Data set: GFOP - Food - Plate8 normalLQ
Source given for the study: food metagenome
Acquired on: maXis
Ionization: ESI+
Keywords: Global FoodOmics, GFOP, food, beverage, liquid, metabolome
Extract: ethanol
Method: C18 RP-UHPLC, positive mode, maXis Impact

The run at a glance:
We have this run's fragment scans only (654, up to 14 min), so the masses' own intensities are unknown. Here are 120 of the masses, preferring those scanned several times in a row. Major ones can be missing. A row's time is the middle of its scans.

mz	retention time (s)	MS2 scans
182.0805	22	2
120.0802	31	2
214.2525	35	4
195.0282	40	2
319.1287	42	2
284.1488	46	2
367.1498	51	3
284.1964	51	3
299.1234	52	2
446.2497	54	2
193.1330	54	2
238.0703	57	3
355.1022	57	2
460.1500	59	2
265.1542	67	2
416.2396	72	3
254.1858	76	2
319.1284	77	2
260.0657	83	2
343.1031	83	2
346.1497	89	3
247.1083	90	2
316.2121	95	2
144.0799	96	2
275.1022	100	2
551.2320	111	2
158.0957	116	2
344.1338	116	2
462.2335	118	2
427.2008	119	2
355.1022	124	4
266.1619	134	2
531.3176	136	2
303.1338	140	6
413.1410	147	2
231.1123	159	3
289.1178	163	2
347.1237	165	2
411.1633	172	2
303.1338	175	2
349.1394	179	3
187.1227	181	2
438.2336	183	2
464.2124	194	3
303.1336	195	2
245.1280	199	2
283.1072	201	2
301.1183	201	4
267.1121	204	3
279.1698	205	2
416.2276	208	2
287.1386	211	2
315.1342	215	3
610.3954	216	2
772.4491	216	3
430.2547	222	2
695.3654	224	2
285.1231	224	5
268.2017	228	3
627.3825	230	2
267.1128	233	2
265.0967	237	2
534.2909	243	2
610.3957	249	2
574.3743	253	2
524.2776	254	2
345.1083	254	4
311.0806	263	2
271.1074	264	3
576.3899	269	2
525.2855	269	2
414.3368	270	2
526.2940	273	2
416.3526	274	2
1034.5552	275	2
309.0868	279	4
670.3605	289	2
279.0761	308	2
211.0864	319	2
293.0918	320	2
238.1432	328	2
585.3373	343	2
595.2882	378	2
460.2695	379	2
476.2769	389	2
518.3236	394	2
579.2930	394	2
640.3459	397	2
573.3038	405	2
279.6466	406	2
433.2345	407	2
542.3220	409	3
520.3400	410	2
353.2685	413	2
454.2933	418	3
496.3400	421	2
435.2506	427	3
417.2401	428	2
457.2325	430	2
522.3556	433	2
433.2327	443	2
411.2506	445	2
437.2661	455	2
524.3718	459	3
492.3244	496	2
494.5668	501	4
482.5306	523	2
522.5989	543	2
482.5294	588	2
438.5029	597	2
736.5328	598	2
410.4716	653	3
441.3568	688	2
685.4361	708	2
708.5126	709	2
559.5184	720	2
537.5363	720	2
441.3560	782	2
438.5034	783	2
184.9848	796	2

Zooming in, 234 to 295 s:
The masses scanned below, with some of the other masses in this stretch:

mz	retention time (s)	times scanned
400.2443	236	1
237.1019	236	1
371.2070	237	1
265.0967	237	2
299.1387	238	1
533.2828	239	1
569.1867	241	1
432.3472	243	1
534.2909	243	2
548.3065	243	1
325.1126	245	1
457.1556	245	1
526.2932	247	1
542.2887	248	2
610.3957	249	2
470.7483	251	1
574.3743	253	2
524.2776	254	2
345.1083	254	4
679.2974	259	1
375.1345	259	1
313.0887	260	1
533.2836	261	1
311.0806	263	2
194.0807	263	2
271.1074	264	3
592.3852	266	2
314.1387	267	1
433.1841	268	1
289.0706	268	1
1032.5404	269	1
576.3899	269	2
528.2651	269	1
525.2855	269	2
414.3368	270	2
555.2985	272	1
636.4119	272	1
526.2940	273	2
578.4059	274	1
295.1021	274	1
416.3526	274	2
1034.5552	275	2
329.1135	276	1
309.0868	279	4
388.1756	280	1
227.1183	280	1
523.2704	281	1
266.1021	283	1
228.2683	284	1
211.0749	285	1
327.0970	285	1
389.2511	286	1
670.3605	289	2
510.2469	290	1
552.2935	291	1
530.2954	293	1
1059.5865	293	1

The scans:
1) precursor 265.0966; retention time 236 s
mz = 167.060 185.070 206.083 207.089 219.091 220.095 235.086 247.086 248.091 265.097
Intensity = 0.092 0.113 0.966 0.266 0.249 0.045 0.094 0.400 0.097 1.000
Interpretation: [M+H]+ of C16H12N2O2, probably Perlolyrine, OCc1ccc(-c2nccc3c2[nH]c2ccccc23)o1. Estimated probability 0.74.
Peaks:
- 167.060 = C11H7N2+ (loss of C5H6O2)
- 185.070 = C11H9N2O+ (loss of C5H4O)
- 206.083 = C14H10N2+•
- 219.091 = C15H11N2+ (loss of CH2O2)
- 235.086 = C15H11N2O+ (loss of CH2O)
- 247.086 = C16H11N2O+ (loss of H2O)
- 265.097 = precursor
Ranked candidates for C16H12N2O2 [M+H]+:
- Perlolyrine, OCc1ccc(-c2nccc3c2[nH]c2ccccc23)o1 (0.74)
- other (0.26)

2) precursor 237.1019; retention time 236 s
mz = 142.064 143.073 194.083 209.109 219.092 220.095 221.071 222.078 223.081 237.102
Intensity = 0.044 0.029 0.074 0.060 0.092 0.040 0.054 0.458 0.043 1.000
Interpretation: Ion formula probably C15H13N2O+. This spectrum alone may not be enough to confirm it. Estimated probability 0.81.
Peaks:
- 142.064 = C10H8N+ (loss of C5H5NO)
- 194.083 = C13H10N2+•
- 219.092 = C15H11N2+ (loss of H2O)
- 222.078 = C14H10N2O+•
- 237.102 = precursor

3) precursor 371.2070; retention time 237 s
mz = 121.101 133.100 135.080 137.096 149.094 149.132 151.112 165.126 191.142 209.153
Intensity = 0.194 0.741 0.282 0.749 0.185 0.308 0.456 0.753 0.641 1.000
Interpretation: Likely formula C19H30O7 ([M+H]+, ion C19H31O7+). Estimated probability 0.88.
Peaks:
- 121.101 = C9H13+
- 133.100 = C10H13+
- 135.080 = C9H11O+
- 137.096 = C9H13O+
- 149.132 = C11H17+
- 165.126 = C11H17O+
- 191.142 = C13H19O+
- 209.153 = C13H21O2+

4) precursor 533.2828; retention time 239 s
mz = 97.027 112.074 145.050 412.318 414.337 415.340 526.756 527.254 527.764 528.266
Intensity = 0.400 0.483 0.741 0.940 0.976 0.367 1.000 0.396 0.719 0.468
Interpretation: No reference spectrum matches. No confident formula.

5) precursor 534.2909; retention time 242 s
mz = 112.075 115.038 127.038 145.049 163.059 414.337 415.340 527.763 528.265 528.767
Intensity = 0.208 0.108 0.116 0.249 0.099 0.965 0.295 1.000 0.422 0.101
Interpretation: Ion formula probably C25H44NO11+. Much of the strong signal is not assigned to this ion.

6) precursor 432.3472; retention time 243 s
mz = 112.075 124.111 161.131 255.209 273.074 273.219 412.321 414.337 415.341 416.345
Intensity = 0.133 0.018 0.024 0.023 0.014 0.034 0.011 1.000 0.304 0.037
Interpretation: Tentatively CC1CNC2C(C)C3C(CC4C5CCC6CC(O)CCC6(C)C5CCC43C)OC2(O)C1 or a related isomer (C27H45NO3, [M+H]+). Estimated probability 0.51. Class: Steroids and steroid derivatives.
Peaks:
- 112.075 = C6H10NO+
- 414.337 = C27H44NO2+ (loss of H2O)
Ranked candidates for C27H45NO3 [M+H]+:
- CC1CNC2C(C)C3C(CC4C5CCC6CC(O)CCC6(C)C5CCC43C)OC2(O)C1 (0.19)
- CC1CNC2(CC1O)OC1CC3C4CCC5CC(O)CCC5(C)C4CCC3(C)C1C2C (0.06)
- Peimine, CC1CCC2N(C1)CC1C3CC4C(CC(O)C5CC(O)CCC54C)C3CCC1C2(C)O (0.03)
- other (0.72)

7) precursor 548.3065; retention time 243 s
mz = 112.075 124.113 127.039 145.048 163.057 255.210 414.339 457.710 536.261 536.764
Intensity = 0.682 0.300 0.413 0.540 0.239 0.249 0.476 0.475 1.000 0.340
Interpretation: Ion formula probably C26H46NO11+. Much of the strong signal is not assigned to this ion.

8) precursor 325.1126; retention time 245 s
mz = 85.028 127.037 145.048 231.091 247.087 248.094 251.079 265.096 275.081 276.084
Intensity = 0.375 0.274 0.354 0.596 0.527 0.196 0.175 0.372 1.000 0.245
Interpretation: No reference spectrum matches. No confident formula. Mass differences fit C6H12O6 to 145.048. Small ions: 85.028 C4H5O2+.

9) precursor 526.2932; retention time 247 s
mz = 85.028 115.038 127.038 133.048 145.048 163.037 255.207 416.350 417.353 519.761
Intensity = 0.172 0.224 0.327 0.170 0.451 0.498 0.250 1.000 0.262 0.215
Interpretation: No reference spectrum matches. No confident formula. Small ions: 115.038 C5H7O3+, 85.028 C4H5O2+.

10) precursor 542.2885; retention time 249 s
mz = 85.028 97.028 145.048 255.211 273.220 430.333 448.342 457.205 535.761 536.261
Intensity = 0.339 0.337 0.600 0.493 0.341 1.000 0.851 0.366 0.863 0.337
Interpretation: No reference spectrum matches. No confident formula. Small ions: 85.028 C4H5O2+.

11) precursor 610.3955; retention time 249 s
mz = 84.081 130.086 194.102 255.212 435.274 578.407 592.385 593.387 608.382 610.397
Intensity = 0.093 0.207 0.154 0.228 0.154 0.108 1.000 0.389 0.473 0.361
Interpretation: Likely formula C33H55NO9 ([M+H]+, ion C33H56NO9+). Estimated probability 0.86. Class: Steroids and steroid derivatives.
Peaks:
- 84.081 = C5H10N+
- 130.086 = C6H12NO2+
- 194.102 = C7H16NO5+
- 435.274 = C25H39O6+
- 592.385 = C33H54NO8+ (loss of H2O)
- 610.397 = precursor
Ranked candidates for C33H55NO9 [M+H]+:
- CC1C2C(CC3C4CCC5CC(OC6OC(CO)C(O)C(O)C6O)CCC5(C)C4CCC32C)OC12NCC(CO)CC2O (in silico) (0.18)
- other (0.82)

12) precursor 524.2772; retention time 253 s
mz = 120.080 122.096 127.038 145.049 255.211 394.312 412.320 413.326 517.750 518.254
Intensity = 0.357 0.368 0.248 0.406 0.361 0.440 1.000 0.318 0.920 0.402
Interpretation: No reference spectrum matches. No confident formula. Small ions: 122.096 C8H12N+, 120.080 C8H10N+. Possible markers: 120.080 (phenylalanine immonium).

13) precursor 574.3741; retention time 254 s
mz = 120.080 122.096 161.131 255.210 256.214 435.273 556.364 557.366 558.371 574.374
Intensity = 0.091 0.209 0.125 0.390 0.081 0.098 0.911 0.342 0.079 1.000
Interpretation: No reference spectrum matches. No confident formula. Mass differences fit H2O to 556.364. Small ions: 161.131 C12H17+, 122.096 C8H12N+, 120.080 C8H10N+.

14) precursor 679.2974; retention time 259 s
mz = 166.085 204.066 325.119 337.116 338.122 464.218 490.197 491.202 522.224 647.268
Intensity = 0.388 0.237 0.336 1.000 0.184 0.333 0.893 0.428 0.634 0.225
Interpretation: Tentatively Hv-NCC-1, COC(=O)C1C(=O)c2c([nH]c(Cc3[nH]c(C=O)c(C)c3CCO)c2C)C1c1[nH]c(CC2NC(=O)C(C(O)CO)=C2C)c(C)c1CCC(=O)O (C35H42N4O10, [M+H]+). Estimated probability 0.67. Class: Tetrapyrroles and derivatives.
Peaks:
- 204.066 = C14H8N2+•
- 337.116 = C19H17N2O4+
- 647.268 = C34H39N4O9+ (loss of CH4O)
Ranked candidates for C35H42N4O10 [M+H]+:
- Hv-NCC-1, COC(=O)C1C(=O)c2c([nH]c(Cc3[nH]c(C=O)c(C)c3CCO)c2C)C1c1[nH]c(CC2NC(=O)C(C(O)CO)=C2C)c(C)c1CCC(=O)O (0.67)
- other (0.33)

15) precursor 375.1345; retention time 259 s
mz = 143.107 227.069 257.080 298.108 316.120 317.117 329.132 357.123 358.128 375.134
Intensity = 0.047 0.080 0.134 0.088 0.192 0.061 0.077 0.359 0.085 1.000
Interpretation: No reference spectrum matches. Candidate ion formulas, none certain: C22H19N2O4+, score 0.79. Top candidate: [M+H]+ of C22H18N2O4. If C22H19N2O4+: fragments: 357.123 C22H17N2O3+, 317.117 C21H17O3+, 298.108 C17H16NO4+, 257.080 C15H13O4+, 227.069 C14H11O3+. Mass differences fit H2O to 357.123.

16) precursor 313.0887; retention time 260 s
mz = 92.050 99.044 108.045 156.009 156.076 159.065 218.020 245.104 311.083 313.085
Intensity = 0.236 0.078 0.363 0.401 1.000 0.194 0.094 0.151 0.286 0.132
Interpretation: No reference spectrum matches. No confident formula. Small ions: 99.044 C5H7O2+, 92.050 C6H6N+.

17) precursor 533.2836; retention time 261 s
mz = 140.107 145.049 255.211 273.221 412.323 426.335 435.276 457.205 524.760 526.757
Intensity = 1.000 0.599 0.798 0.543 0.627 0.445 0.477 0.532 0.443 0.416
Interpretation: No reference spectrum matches. No confident formula. Small ions: 140.107 C8H14NO+.

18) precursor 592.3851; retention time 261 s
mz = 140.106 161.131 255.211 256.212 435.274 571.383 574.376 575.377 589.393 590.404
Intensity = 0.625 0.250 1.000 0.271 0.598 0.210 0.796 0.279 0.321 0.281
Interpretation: Likely formula C33H53NO8 ([M+H]+, ion C33H54NO8+). Estimated probability 0.88. Class: Steroids and steroid derivatives.
Peaks:
- 140.106 = C8H14NO+
- 161.131 = C12H17+
- 255.211 = C19H27+
- 435.274 = C25H39O6+

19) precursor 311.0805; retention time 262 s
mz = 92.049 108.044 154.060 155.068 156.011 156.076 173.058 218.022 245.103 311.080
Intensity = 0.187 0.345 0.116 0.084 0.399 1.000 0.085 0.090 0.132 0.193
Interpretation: [M+H]+ of C12H14N4O4S, probably Sulfadimethoxine, COc1cc(NS(=O)(=O)c2ccc(N)cc2)nc(OC)n1. Estimated probability 0.79. Class: Benzene and substituted derivatives.
Peaks:
- 92.049 = C6H6N+
- 108.044 = C6H6NO+
- 154.060 = C6H8N3O2+
- 156.011 = C6H6NO2S+
- 156.076 = C6H10N3O2+
- 218.022 = C6H8N3O4S+ (loss of C6H7N)
- 245.103 = C12H13N4O2+ (loss of H2O2S)
- 311.080 = precursor
Ranked candidates for C12H14N4O4S [M+H]+:
- Sulfadimethoxine, COc1cc(NS(=O)(=O)c2ccc(N)cc2)nc(OC)n1 (0.79)
- sulphamoprine, COc1cc(OC)nc(NS(=O)(=O)c2ccc(N)cc2)n1 (0.09)
- Sulfadoxine, COc1ncnc(NS(=O)(=O)c2ccc(N)cc2)c1OC (0.05)
- other (0.07)

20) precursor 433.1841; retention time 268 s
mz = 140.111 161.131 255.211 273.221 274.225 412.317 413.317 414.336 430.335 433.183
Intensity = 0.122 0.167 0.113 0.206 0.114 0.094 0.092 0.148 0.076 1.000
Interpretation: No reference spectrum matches. No confident formula. Small ions: 161.131 C12H17+.

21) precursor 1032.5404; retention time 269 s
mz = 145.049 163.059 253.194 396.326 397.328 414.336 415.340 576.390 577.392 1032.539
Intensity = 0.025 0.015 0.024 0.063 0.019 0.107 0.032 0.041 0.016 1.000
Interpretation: Likely formula C50H81NO21 ([M+H]+, ion C50H82NO21+). Estimated probability 0.91. Class: Steroids and steroid derivatives.
Peaks:
- 145.049 = C6H9O4+
- 163.059 = C6H11O5+
- 253.194 = C19H25+
- 396.326 = C27H42NO+
- 414.336 = C27H44NO2+
- 576.390 = C33H54NO7+
- 1032.539 = precursor
Ranked candidates for C50H81NO21 [M+H]+:
- Dehydrotomatine, CC1CCC2(NC1)OC1CC3C4CC=C5CC(OC6OC(CO)C(OC7OC(CO)C(O)C(OC8OCC(O)C(O)C8O)C7OC7OC(CO)C(O)C(O)C7O)C(O)C6O)CCC5(C)C4CCC3(C)C1C2C (0.29)
- CC1CCC2(C)C(=NC1)OC1CC3C4CCC5CC(OC6OC(CO)C(OC7OC(CO)C(O)C(OC8OCC(O)C(O)C8O)C7OC7OC(CO)C(O)C(O)C7O)C(O)C6O)CCC5(C)C4CCC3(C)C12 (0.09)
- CC1CC(O)C2C(C)C3C(CC4C5CC=C6CC(OC7OC(CO)C(OC8OC(CO)C(O)C(OC9OCC(O)C(O)C9O)C8OC8OC(CO)C(O)C(O)C8O)C(O)C7O)CCC6(C)C5CCC43C)N2C1 (0.06)
- other (0.56)

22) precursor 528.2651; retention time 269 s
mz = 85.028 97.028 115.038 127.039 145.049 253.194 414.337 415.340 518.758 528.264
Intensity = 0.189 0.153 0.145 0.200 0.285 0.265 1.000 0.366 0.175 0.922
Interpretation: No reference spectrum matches. No confident formula. Small ions: 115.038 C5H7O3+, 85.028 C4H5O2+.

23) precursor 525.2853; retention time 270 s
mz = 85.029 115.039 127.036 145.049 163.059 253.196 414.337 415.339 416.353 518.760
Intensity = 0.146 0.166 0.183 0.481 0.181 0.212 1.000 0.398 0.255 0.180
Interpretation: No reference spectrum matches. No confident formula. Small ions: 115.039 C5H7O3+.

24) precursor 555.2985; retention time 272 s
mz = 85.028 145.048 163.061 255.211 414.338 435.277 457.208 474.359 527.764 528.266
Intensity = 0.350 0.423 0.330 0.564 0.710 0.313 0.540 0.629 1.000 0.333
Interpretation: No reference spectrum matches. No confident formula. Small ions: 85.028 C4H5O2+.

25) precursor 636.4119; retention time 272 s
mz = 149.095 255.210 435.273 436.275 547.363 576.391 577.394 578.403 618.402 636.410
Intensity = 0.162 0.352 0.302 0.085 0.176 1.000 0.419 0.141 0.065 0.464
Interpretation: Likely formula C35H57NO9 ([M+H]+, ion C35H58NO9+). Estimated probability 0.94. Class: Steroids and steroid derivatives.
Peaks:
- 149.095 = C10H13O+
- 255.210 = C19H27+
- 435.273 = C25H39O6+
- 578.403 = C33H56NO7+ (loss of C2H2O2)
- 636.410 = precursor
Ranked candidates for C35H57NO9 [M+H]+:
- CC(=O)OC1CC(C)CNC12OC1CC3C4CCC5CC(OC6OC(CO)C(O)C(O)C6O)CCC5(C)C4CCC3(C)C1C2C (in silico) (0.19)
- other (0.81)

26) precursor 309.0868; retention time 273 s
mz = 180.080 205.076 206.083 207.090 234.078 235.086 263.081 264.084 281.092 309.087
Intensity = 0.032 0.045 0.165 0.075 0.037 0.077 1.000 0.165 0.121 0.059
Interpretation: [M+H]+ of C17H12N2O4, probably Flazin, O=C(O)c1cc2c([nH]c3ccccc32)c(-c2ccc(CO)o2)n1. Estimated probability 0.81. Class: Harmala alkaloids.
Peaks:
- 205.076 = C14H9N2+
- 206.083 = C14H10N2+•
- 207.090 = C14H11N2+
- 235.086 = C15H11N2O+ (loss of C2H2O3)
- 263.081 = C16H11N2O2+ (loss of CH2O2)
- 281.092 = C16H13N2O3+ (loss of CO)
- 309.087 = precursor
Ranked candidates for C17H12N2O4 [M+H]+:
- Flazin, O=C(O)c1cc2c([nH]c3ccccc32)c(-c2ccc(CO)o2)n1 (0.81)
- other (0.19)

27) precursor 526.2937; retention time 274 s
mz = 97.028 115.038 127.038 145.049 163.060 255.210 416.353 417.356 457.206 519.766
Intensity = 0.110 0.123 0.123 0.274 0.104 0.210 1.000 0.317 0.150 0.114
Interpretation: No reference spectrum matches. No confident formula. Small ions: 115.038 C5H7O3+.

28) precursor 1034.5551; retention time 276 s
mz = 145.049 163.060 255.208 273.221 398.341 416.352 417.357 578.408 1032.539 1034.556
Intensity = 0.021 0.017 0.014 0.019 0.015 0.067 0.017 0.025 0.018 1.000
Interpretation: Formula C50H83NO21, ion [M+H]+. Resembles Tomatine (C(O)C1OC(OC2C(CO)OC(OC3CCC4(C)C(CCC5C4CCC4(C)C5CC5OC6(CCC(C)CN6)C(C)C54)C3)C(O)C2O)C(OC2OC(CO)C(O)C(O)C2O)C(OC2OCC(O)C(O)C2O)C1O) but not peak for peak; possibly an isomer. Class: Lipids and lipid-like molecules > Steroids and steroid derivatives.
Peaks:
- 145.049 = C6H9O4+
- 163.060 = C6H11O5+
- 255.208 = C19H27+
- 273.221 = C19H29O+
- 398.341 = C27H44NO+
- 416.352 = C27H46NO2+
- 1034.556 = precursor

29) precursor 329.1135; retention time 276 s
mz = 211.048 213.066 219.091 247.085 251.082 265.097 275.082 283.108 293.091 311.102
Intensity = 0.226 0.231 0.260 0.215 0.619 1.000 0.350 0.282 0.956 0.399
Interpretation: Likely formula C17H16N2O5 ([M+H]+, ion C17H17N2O5+). Estimated probability 0.99. Class: Harmala alkaloids.
Peaks:
- 213.066 = C12H9N2O2+
- 219.091 = C15H11N2+
- 247.085 = C16H11N2O+
- 251.082 = C15H11N2O2+ (loss of C2H6O3)
- 265.097 = C16H13N2O2+ (loss of CH2O2 + H2O)
- 283.108 = C16H15N2O3+ (loss of CH2O2)
- 293.091 = C17H13N2O3+ (loss of 2 H2O)
- 311.102 = C17H15N2O4+ (loss of H2O)
Ranked candidates for C17H16N2O5 [M+H]+:
- O=C(O)c1cc2c([nH]c3ccccc32)c(C(=O)CCC(O)CO)n1 (in silico) (0.17)
- other (0.83)

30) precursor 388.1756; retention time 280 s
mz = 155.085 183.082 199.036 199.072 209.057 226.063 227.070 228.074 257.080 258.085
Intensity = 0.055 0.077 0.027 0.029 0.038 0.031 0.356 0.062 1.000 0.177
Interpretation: Likely formula C21H22O6 ([M+NH4]+, ion C21H26NO6+). Estimated probability 0.86.
Peaks:
- 155.085 = C12H11+
- 227.070 = C14H11O3+
- 257.080 = C15H13O4+

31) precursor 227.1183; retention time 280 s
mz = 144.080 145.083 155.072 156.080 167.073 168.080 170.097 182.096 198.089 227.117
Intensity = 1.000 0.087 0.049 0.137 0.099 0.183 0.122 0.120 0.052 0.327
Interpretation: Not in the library, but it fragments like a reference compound (O=C1CCCC2c3[nH]c4ccccc4c3CCN12) offset by -14.0157 = -CH2. Ion C14H15N2O+, neutral C14H14N2O. Probably one CH2 fewer (demethylated form or lower homolog); the site is not known. Treat the relationship as a lead only.
Peaks:
- 144.080 = C10H10N+ (loss of C4H5NO)
- 156.080 = C11H10N+ (loss of C3H5NO)
- 168.080 = C12H10N+ (loss of C2H5NO)
- 170.097 = C12H12N+ (loss of C2H3NO)
- 182.096 = C13H12N+ (loss of CH3NO)
- 227.117 = precursor

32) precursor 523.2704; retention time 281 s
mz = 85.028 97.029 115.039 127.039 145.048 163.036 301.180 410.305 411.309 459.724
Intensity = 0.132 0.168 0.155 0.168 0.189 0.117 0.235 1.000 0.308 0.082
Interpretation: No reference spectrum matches. No confident formula. Small ions: 127.039 C6H7O3+, 115.039 C5H7O3+, 97.029 C5H5O2+, 85.028 C4H5O2+.

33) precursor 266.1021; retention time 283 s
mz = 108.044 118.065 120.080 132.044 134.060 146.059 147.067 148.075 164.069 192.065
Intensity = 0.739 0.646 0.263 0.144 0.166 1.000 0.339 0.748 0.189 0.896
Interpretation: Likely formula C13H15NO5 ([M+H]+, ion C13H16NO5+). Estimated probability 0.91.
Peaks:
- 108.044 = C6H6NO+
- 118.065 = C8H8N+
- 120.080 = C8H10N+
- 132.044 = C8H6NO+
- 134.060 = C8H8NO+
- 146.059 = C9H8NO+
- 147.067 = C9H9NO+•
- 148.075 = C9H10NO+
- 164.069 = C9H10NO2+
- 192.065 = C10H10NO3+ (loss of C3H6O2)

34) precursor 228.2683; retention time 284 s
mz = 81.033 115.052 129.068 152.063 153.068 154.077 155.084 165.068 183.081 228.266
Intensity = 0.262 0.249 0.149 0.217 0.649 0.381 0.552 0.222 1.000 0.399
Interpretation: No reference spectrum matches. No confident formula.

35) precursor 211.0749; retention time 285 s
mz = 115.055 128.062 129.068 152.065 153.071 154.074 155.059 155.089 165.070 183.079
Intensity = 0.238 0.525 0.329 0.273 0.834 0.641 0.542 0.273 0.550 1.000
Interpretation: Ion formula probably C14H11O2+. This spectrum alone may not be enough to confirm it.

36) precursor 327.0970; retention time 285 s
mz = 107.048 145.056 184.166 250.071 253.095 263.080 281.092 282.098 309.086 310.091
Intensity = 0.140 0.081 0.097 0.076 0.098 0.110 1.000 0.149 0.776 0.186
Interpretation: Likely formula C17H14N2O5 ([M+H]+, ion C17H15N2O5+). Estimated probability 0.96.
Peaks:
- 107.048 = C7H7O+
- 250.071 = C12H12NO5+ (loss of C5H3N)
- 253.095 = C15H13N2O2+ (loss of C2H2O3)
- 263.080 = C16H11N2O2+ (loss of CH2O2 + H2O)
- 281.092 = C16H13N2O3+ (loss of CH2O2)
- 309.086 = C17H13N2O4+ (loss of H2O)

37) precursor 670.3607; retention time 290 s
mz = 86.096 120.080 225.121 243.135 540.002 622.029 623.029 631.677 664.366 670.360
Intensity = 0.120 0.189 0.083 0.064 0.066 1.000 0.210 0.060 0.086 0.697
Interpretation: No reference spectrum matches. No confident formula. Small ions: 120.080 C8H10N+, 86.096 C5H12N+. Possible markers: 120.080 (phenylalanine immonium).

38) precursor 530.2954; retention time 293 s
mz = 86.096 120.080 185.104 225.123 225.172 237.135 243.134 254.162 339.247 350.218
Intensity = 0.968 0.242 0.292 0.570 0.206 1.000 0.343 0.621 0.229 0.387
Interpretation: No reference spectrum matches. No confident formula. Small ions: 120.080 C8H10N+, 86.096 C5H12N+. Possible markers: 120.080 (phenylalanine immonium), 86.096 (leucine or isoleucine immonium).

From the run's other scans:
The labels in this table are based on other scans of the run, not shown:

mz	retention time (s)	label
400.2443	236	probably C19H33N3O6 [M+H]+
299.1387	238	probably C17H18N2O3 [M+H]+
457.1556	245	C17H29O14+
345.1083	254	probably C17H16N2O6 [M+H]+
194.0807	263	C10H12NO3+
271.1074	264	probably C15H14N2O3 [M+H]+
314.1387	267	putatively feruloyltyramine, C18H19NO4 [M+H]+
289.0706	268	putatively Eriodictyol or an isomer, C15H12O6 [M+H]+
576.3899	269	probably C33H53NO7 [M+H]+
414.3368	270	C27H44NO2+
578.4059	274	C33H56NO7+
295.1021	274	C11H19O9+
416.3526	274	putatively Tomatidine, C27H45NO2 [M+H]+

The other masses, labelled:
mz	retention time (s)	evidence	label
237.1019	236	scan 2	tentatively C15H13N2O+
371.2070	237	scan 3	probably C19H30O7 [M+H]+
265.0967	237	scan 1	likely Perlolyrine, C16H12N2O2 [M+H]+
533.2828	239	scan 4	not assigned
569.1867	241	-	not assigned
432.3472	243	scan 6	tentatively CC1CNC2C(C)C3C(CC4C5CCC6CC(O)CCC6(C)C5CCC43C)OC2(O)C1 or an isomer, C27H45NO3 [M+H]+
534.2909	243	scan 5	tentatively C25H44NO11+ (the spectrum may be mixed)
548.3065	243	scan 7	tentatively C26H46NO11+ (the spectrum may be mixed)
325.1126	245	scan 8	not assigned
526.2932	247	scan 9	not assigned
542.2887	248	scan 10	not assigned
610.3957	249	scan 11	probably C33H55NO9 [M+H]+
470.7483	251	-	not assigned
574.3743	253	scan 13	not assigned
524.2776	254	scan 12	not assigned
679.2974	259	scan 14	tentatively Hv-NCC-1, C35H42N4O10 [M+H]+
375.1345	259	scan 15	not assigned
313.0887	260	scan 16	not assigned
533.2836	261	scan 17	not assigned
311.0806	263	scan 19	likely Sulfadimethoxine, C12H14N4O4S [M+H]+, often an added standard
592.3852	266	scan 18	probably C33H53NO8 [M+H]+
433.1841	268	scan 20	not assigned
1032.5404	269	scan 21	probably C50H81NO21 [M+H]+
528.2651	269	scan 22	not assigned
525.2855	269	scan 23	not assigned
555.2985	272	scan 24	not assigned
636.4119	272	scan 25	probably C35H57NO9 [M+H]+
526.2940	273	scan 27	not assigned
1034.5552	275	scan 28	tentatively Tomatine or an isomer, C50H83NO21 [M+H]+
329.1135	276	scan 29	probably C17H16N2O5 [M+H]+
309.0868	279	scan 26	likely Flazin, C17H12N2O4 [M+H]+
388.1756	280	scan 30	probably C21H22O6 [M+NH4]+
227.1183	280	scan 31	C14H15N2O+
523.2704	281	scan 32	not assigned
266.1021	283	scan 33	probably C13H15NO5 [M+H]+
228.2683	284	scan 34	not assigned
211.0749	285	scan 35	tentatively C14H11O2+
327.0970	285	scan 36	probably C17H14N2O5 [M+H]+
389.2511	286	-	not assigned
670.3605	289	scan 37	not assigned
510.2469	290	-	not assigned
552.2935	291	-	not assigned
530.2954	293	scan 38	not assigned
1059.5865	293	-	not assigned